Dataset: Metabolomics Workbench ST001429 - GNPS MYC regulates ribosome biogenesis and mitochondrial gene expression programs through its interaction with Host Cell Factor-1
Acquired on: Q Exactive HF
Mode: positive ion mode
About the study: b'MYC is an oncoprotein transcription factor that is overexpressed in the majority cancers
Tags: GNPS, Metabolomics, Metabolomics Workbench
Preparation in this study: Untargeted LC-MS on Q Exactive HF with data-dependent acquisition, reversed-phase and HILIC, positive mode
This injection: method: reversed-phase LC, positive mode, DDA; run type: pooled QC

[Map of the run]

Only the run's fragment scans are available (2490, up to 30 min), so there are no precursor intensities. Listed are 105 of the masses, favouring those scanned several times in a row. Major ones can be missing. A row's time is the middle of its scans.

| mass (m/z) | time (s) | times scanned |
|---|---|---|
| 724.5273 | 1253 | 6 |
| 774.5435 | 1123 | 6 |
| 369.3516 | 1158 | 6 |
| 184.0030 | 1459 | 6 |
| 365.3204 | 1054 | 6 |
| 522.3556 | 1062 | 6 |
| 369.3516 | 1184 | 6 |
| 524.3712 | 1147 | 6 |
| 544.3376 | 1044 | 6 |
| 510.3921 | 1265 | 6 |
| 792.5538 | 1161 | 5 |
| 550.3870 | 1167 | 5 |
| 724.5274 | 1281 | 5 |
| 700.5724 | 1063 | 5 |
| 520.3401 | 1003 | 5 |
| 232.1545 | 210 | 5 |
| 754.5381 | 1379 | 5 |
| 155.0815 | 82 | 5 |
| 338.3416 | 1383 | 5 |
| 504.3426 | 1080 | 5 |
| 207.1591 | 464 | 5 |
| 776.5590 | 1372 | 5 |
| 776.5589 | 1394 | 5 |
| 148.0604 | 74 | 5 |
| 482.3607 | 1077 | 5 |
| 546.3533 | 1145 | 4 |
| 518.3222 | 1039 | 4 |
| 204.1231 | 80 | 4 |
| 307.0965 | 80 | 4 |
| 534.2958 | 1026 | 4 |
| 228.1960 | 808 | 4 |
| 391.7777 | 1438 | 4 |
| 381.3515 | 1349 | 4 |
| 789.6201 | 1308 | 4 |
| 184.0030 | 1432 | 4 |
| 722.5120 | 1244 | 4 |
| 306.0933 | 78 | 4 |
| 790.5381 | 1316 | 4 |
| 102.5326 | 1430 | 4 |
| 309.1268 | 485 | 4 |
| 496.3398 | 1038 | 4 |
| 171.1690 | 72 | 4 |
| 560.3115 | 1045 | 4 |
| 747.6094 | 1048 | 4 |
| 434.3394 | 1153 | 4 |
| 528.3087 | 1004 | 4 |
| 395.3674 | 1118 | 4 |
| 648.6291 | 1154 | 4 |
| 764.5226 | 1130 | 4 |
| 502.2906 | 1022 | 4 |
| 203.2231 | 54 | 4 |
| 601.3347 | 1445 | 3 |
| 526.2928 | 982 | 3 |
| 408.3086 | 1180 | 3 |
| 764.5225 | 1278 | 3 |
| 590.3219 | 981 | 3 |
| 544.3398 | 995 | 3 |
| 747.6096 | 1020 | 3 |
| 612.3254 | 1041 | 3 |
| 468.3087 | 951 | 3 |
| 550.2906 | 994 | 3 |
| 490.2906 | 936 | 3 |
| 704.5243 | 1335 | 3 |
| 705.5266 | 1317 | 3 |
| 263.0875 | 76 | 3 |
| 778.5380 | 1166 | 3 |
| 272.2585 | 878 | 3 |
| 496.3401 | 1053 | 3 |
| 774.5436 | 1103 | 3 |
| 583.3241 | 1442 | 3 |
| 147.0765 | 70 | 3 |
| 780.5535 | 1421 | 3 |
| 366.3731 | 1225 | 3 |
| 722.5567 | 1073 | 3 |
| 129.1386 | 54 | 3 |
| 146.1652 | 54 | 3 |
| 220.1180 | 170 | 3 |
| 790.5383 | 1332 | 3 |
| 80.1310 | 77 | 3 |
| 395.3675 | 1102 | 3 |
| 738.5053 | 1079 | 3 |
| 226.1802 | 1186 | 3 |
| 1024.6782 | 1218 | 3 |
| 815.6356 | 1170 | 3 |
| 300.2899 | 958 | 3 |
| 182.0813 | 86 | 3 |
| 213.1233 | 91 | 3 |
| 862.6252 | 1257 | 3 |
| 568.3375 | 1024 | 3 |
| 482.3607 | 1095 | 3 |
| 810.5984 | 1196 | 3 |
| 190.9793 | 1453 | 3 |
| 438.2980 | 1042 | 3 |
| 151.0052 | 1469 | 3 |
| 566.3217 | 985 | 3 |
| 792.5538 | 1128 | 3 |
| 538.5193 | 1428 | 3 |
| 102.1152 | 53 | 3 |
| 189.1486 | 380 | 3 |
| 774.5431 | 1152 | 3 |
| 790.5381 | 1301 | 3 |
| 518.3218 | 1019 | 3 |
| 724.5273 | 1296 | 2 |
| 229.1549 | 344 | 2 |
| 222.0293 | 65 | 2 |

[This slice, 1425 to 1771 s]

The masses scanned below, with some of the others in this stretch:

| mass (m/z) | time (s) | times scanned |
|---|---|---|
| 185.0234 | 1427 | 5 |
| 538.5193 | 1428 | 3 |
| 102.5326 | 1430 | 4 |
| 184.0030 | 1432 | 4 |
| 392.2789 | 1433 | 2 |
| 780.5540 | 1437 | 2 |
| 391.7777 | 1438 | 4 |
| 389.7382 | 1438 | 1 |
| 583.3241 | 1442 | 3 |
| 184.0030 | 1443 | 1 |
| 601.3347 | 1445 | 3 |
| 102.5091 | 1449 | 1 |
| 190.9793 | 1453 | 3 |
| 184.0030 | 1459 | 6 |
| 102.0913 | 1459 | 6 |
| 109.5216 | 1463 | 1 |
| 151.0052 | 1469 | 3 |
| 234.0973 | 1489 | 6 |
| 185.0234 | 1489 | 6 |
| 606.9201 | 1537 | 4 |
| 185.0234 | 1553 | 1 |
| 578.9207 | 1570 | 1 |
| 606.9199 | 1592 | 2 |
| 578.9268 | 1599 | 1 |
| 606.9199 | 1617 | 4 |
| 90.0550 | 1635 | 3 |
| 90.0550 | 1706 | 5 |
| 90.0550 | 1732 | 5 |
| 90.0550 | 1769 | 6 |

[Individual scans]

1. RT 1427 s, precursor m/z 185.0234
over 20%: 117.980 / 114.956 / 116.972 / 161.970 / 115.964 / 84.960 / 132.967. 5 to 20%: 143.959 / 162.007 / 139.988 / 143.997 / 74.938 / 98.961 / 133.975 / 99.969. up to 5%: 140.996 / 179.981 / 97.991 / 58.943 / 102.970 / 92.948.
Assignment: Reads as inorganic or metal-containing ion. Confidence 0.80.

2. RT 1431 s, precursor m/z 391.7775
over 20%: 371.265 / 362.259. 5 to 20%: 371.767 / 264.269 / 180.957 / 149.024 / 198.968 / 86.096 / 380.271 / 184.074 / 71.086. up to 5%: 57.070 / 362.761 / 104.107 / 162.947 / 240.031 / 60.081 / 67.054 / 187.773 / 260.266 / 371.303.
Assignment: By mass alone: 86.096 C5H12N+, 71.086 C5H11+. No formula scored well. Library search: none.

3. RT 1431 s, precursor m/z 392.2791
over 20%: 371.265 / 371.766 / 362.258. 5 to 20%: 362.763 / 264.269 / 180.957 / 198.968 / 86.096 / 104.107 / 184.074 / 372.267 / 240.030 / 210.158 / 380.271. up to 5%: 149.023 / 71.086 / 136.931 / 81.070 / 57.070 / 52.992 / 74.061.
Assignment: By mass alone: 104.107 C5H14NO+, 86.096 C5H12N+. No formula scored well. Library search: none.

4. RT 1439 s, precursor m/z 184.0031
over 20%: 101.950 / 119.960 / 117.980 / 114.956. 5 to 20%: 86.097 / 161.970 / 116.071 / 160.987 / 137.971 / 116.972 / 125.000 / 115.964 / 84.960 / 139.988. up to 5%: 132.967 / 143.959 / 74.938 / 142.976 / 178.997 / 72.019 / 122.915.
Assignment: Reads as inorganic or metal-containing ion. Confidence 0.80.

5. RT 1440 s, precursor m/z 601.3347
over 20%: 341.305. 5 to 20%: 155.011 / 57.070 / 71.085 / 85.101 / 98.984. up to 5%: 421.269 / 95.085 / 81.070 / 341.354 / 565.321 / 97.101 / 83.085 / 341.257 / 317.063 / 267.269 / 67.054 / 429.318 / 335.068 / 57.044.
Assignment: Probably LPI 18:0, C27H53O12P, as [M+H]+. Confidence 0.75.
Peak assignments:
341.305 C21H41O3+
155.011 C3H8O5P+
98.984 H4O4P+
95.085 C7H11+
85.101 C6H13+
71.085 C5H11+
57.070 C4H9+

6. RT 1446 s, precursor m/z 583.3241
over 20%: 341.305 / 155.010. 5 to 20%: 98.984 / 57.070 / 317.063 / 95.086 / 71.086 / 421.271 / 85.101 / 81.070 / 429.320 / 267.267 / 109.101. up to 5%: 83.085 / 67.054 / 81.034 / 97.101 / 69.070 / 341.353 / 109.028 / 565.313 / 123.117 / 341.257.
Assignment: Appears at about the same time as scan 5, and the two masses fit one molecule, C27H53O12P, as [M+H]+ there and [M+H-H2O]+ here. A weak lead: LPI 18:0, C27H53O12P, [M+H-H2O]+. Confidence 0.56.
Peak assignments:
429.320 C24H45O6+ loss of C3H7O5P
421.271 C21H42O6P+ loss of C6H10O5
341.305 C21H41O3+
317.063 C9H18O10P+
155.010 C3H8O5P+
109.101 C8H13+
98.984 H4O4P+
95.086 C7H11+
85.101 C6H13+
83.085 C6H11+
81.070 C6H9+
81.034 C5H5O+
71.086 C5H11+
67.054 C5H7+
57.070 C4H9+

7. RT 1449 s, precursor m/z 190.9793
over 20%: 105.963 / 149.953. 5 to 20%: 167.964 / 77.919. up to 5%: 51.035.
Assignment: Reads as inorganic or metal-containing ion. Confidence 0.80.

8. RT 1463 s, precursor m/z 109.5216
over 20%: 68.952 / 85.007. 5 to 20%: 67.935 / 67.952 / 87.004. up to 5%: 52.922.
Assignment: Reads as inorganic or metal-containing ion. Confidence 0.80.

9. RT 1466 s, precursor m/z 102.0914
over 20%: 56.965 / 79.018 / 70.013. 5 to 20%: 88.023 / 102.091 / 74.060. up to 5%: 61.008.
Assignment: Ion formula probably C5H12NO+. This spectrum alone may not be enough to confirm it. Much of the strong signal is not assigned to this ion.

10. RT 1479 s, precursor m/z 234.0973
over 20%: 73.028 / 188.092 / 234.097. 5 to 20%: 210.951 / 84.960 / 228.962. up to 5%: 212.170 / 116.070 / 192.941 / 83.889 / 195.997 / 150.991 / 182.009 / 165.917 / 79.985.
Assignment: Composition C9H16NO6+; not identified further. A better scan would help confirm this. Confidence 0.95.
Peak assignments:
234.097 C9H16NO6+ precursor
188.092 C8H14NO4+ loss of CH2O2
73.028 C3H5O2+ loss of C6H11NO4
Chance of each structure for C9H15NO6 [M+H]+:
2-[bis(2-formyloxyethyl)amino]ethyl formate, O=COCCN(CCOC=O)CCOC=O: 0.11
3-[bis(2-carboxyethyl)amino]propanoic acid, O=C(O)CCN(CCC(=O)O)CCC(=O)O: 0.08
something else: 0.81

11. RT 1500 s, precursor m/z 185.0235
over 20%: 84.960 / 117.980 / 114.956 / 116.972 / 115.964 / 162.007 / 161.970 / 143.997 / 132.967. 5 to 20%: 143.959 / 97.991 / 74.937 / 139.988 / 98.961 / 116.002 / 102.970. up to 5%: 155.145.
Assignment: Reads as inorganic or metal-containing ion. Confidence 0.80.

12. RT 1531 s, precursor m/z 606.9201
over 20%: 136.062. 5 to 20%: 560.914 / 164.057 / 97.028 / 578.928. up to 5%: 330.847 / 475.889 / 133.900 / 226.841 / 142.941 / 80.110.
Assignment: Neutral losses: CH2O2 to 560.914. By mass alone: 164.057 C6H6N5O+, 136.062 C5H6N5+, 97.028 C5H5O2+. No formula scored well. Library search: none.

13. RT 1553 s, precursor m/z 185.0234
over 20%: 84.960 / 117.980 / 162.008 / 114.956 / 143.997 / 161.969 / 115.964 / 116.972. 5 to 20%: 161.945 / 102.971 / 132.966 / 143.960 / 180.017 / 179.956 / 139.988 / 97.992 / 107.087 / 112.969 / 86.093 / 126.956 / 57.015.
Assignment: Reads as inorganic or metal-containing ion. Confidence 0.80.

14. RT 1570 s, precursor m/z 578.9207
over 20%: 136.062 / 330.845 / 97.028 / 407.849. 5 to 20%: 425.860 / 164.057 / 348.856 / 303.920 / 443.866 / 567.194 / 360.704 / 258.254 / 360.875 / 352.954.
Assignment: By mass alone: 164.057 C6H6N5O+, 136.062 C5H6N5+, 97.028 C5H5O2+. No formula scored well. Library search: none.

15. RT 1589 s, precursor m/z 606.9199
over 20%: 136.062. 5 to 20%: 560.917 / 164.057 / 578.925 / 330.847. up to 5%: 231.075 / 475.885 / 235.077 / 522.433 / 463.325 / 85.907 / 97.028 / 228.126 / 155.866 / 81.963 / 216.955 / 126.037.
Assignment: By mass alone: 164.057 C6H6N5O+, 136.062 C5H6N5+. No formula scored well. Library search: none.

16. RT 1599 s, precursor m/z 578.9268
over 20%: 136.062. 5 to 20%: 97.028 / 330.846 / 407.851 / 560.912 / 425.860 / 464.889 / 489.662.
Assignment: By mass alone: 136.062 C5H6N5+, 97.028 C5H5O2+. No formula scored well. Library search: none.

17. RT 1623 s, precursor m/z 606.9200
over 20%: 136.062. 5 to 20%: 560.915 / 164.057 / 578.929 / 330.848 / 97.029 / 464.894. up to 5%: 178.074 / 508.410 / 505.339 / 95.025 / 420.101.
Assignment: Neutral losses: CH2O2 to 560.915. By mass alone: 164.057 C6H6N5O+, 136.062 C5H6N5+, 97.029 C5H5O2+. No formula scored well. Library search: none.

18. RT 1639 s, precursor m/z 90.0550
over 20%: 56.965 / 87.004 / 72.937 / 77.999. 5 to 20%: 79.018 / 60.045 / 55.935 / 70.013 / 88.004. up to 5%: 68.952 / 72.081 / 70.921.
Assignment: Composition C3H8NO2+; not identified further. Much of the strong signal is not assigned to this ion.

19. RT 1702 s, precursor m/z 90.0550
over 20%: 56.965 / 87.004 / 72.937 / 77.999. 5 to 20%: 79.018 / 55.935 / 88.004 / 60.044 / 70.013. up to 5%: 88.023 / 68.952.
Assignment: Composition C3H8NO2+; not identified further. A better scan would help confirm this. Much of the strong signal is not assigned to this ion.

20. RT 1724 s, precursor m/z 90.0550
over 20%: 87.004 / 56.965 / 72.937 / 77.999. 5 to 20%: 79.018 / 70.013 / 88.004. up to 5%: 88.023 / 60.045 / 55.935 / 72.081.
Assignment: Composition C3H8NO2+; not identified further. Much of the strong signal is not assigned to this ion.

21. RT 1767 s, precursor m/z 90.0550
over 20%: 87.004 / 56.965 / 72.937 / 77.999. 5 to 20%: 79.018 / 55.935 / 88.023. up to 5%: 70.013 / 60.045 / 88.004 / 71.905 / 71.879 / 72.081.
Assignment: Composition C3H8NO2+; not identified further. Much of the strong signal is not assigned to this ion.

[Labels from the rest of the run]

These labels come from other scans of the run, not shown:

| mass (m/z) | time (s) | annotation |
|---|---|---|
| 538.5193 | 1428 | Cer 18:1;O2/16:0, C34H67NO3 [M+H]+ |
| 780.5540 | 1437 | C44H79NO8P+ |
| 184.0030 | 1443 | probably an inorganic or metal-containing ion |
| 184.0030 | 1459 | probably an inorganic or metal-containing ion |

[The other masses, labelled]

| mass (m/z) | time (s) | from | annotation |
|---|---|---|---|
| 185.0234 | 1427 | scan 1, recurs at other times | probably an inorganic or metal-containing ion (perhaps background, or a peak's tail) |
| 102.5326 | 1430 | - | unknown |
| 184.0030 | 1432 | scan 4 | probably an inorganic or metal-containing ion |
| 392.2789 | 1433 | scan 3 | unknown |
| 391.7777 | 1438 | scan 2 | unknown |
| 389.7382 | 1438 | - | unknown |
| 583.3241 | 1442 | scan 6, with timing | probably [M+H-H2O]+ of the molecule that gives 601.3347 (likely LPI 18:0) |
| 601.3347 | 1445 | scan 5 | likely LPI 18:0, C27H53O12P [M+H]+ |
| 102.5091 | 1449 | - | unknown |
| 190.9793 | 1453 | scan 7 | probably an inorganic or metal-containing ion |
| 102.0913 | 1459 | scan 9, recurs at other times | tentatively C5H12NO+ (the spectrum may be mixed) (perhaps background, or a peak's tail) |
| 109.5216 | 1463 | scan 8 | probably an inorganic or metal-containing ion |
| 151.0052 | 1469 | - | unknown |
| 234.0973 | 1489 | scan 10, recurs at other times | probably C9H16NO6+ (perhaps background, or a peak's tail) |
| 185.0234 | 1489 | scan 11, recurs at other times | probably an inorganic or metal-containing ion (perhaps background, or a peak's tail) |
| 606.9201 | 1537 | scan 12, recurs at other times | unknown (perhaps background, or a peak's tail) |
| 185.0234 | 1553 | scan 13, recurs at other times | probably an inorganic or metal-containing ion (perhaps background, or a peak's tail) |
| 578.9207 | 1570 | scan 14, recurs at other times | unknown (perhaps background, or a peak's tail) |
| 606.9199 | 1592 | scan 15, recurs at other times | unknown (perhaps background, or a peak's tail) |
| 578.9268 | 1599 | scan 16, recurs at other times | unknown (perhaps background, or a peak's tail) |
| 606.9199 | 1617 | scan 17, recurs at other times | unknown (perhaps background, or a peak's tail) |
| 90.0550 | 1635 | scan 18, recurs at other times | probably C3H8NO2+ (the spectrum may be mixed) (perhaps background, or a peak's tail) |
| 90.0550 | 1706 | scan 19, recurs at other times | probably C3H8NO2+ (the spectrum may be mixed) (perhaps background, or a peak's tail) |
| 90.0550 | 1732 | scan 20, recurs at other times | probably C3H8NO2+ (the spectrum may be mixed) (perhaps background, or a peak's tail) |
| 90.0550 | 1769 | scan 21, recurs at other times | probably C3H8NO2+ (the spectrum may be mixed) (perhaps background, or a peak's tail) |

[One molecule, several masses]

- At 1445 s, 2 masses probably come from one molecule, likely LPI 18:0 (C27H53O12P): 601.3347 [M+H]+ and 583.3241 [M+H-H2O]+.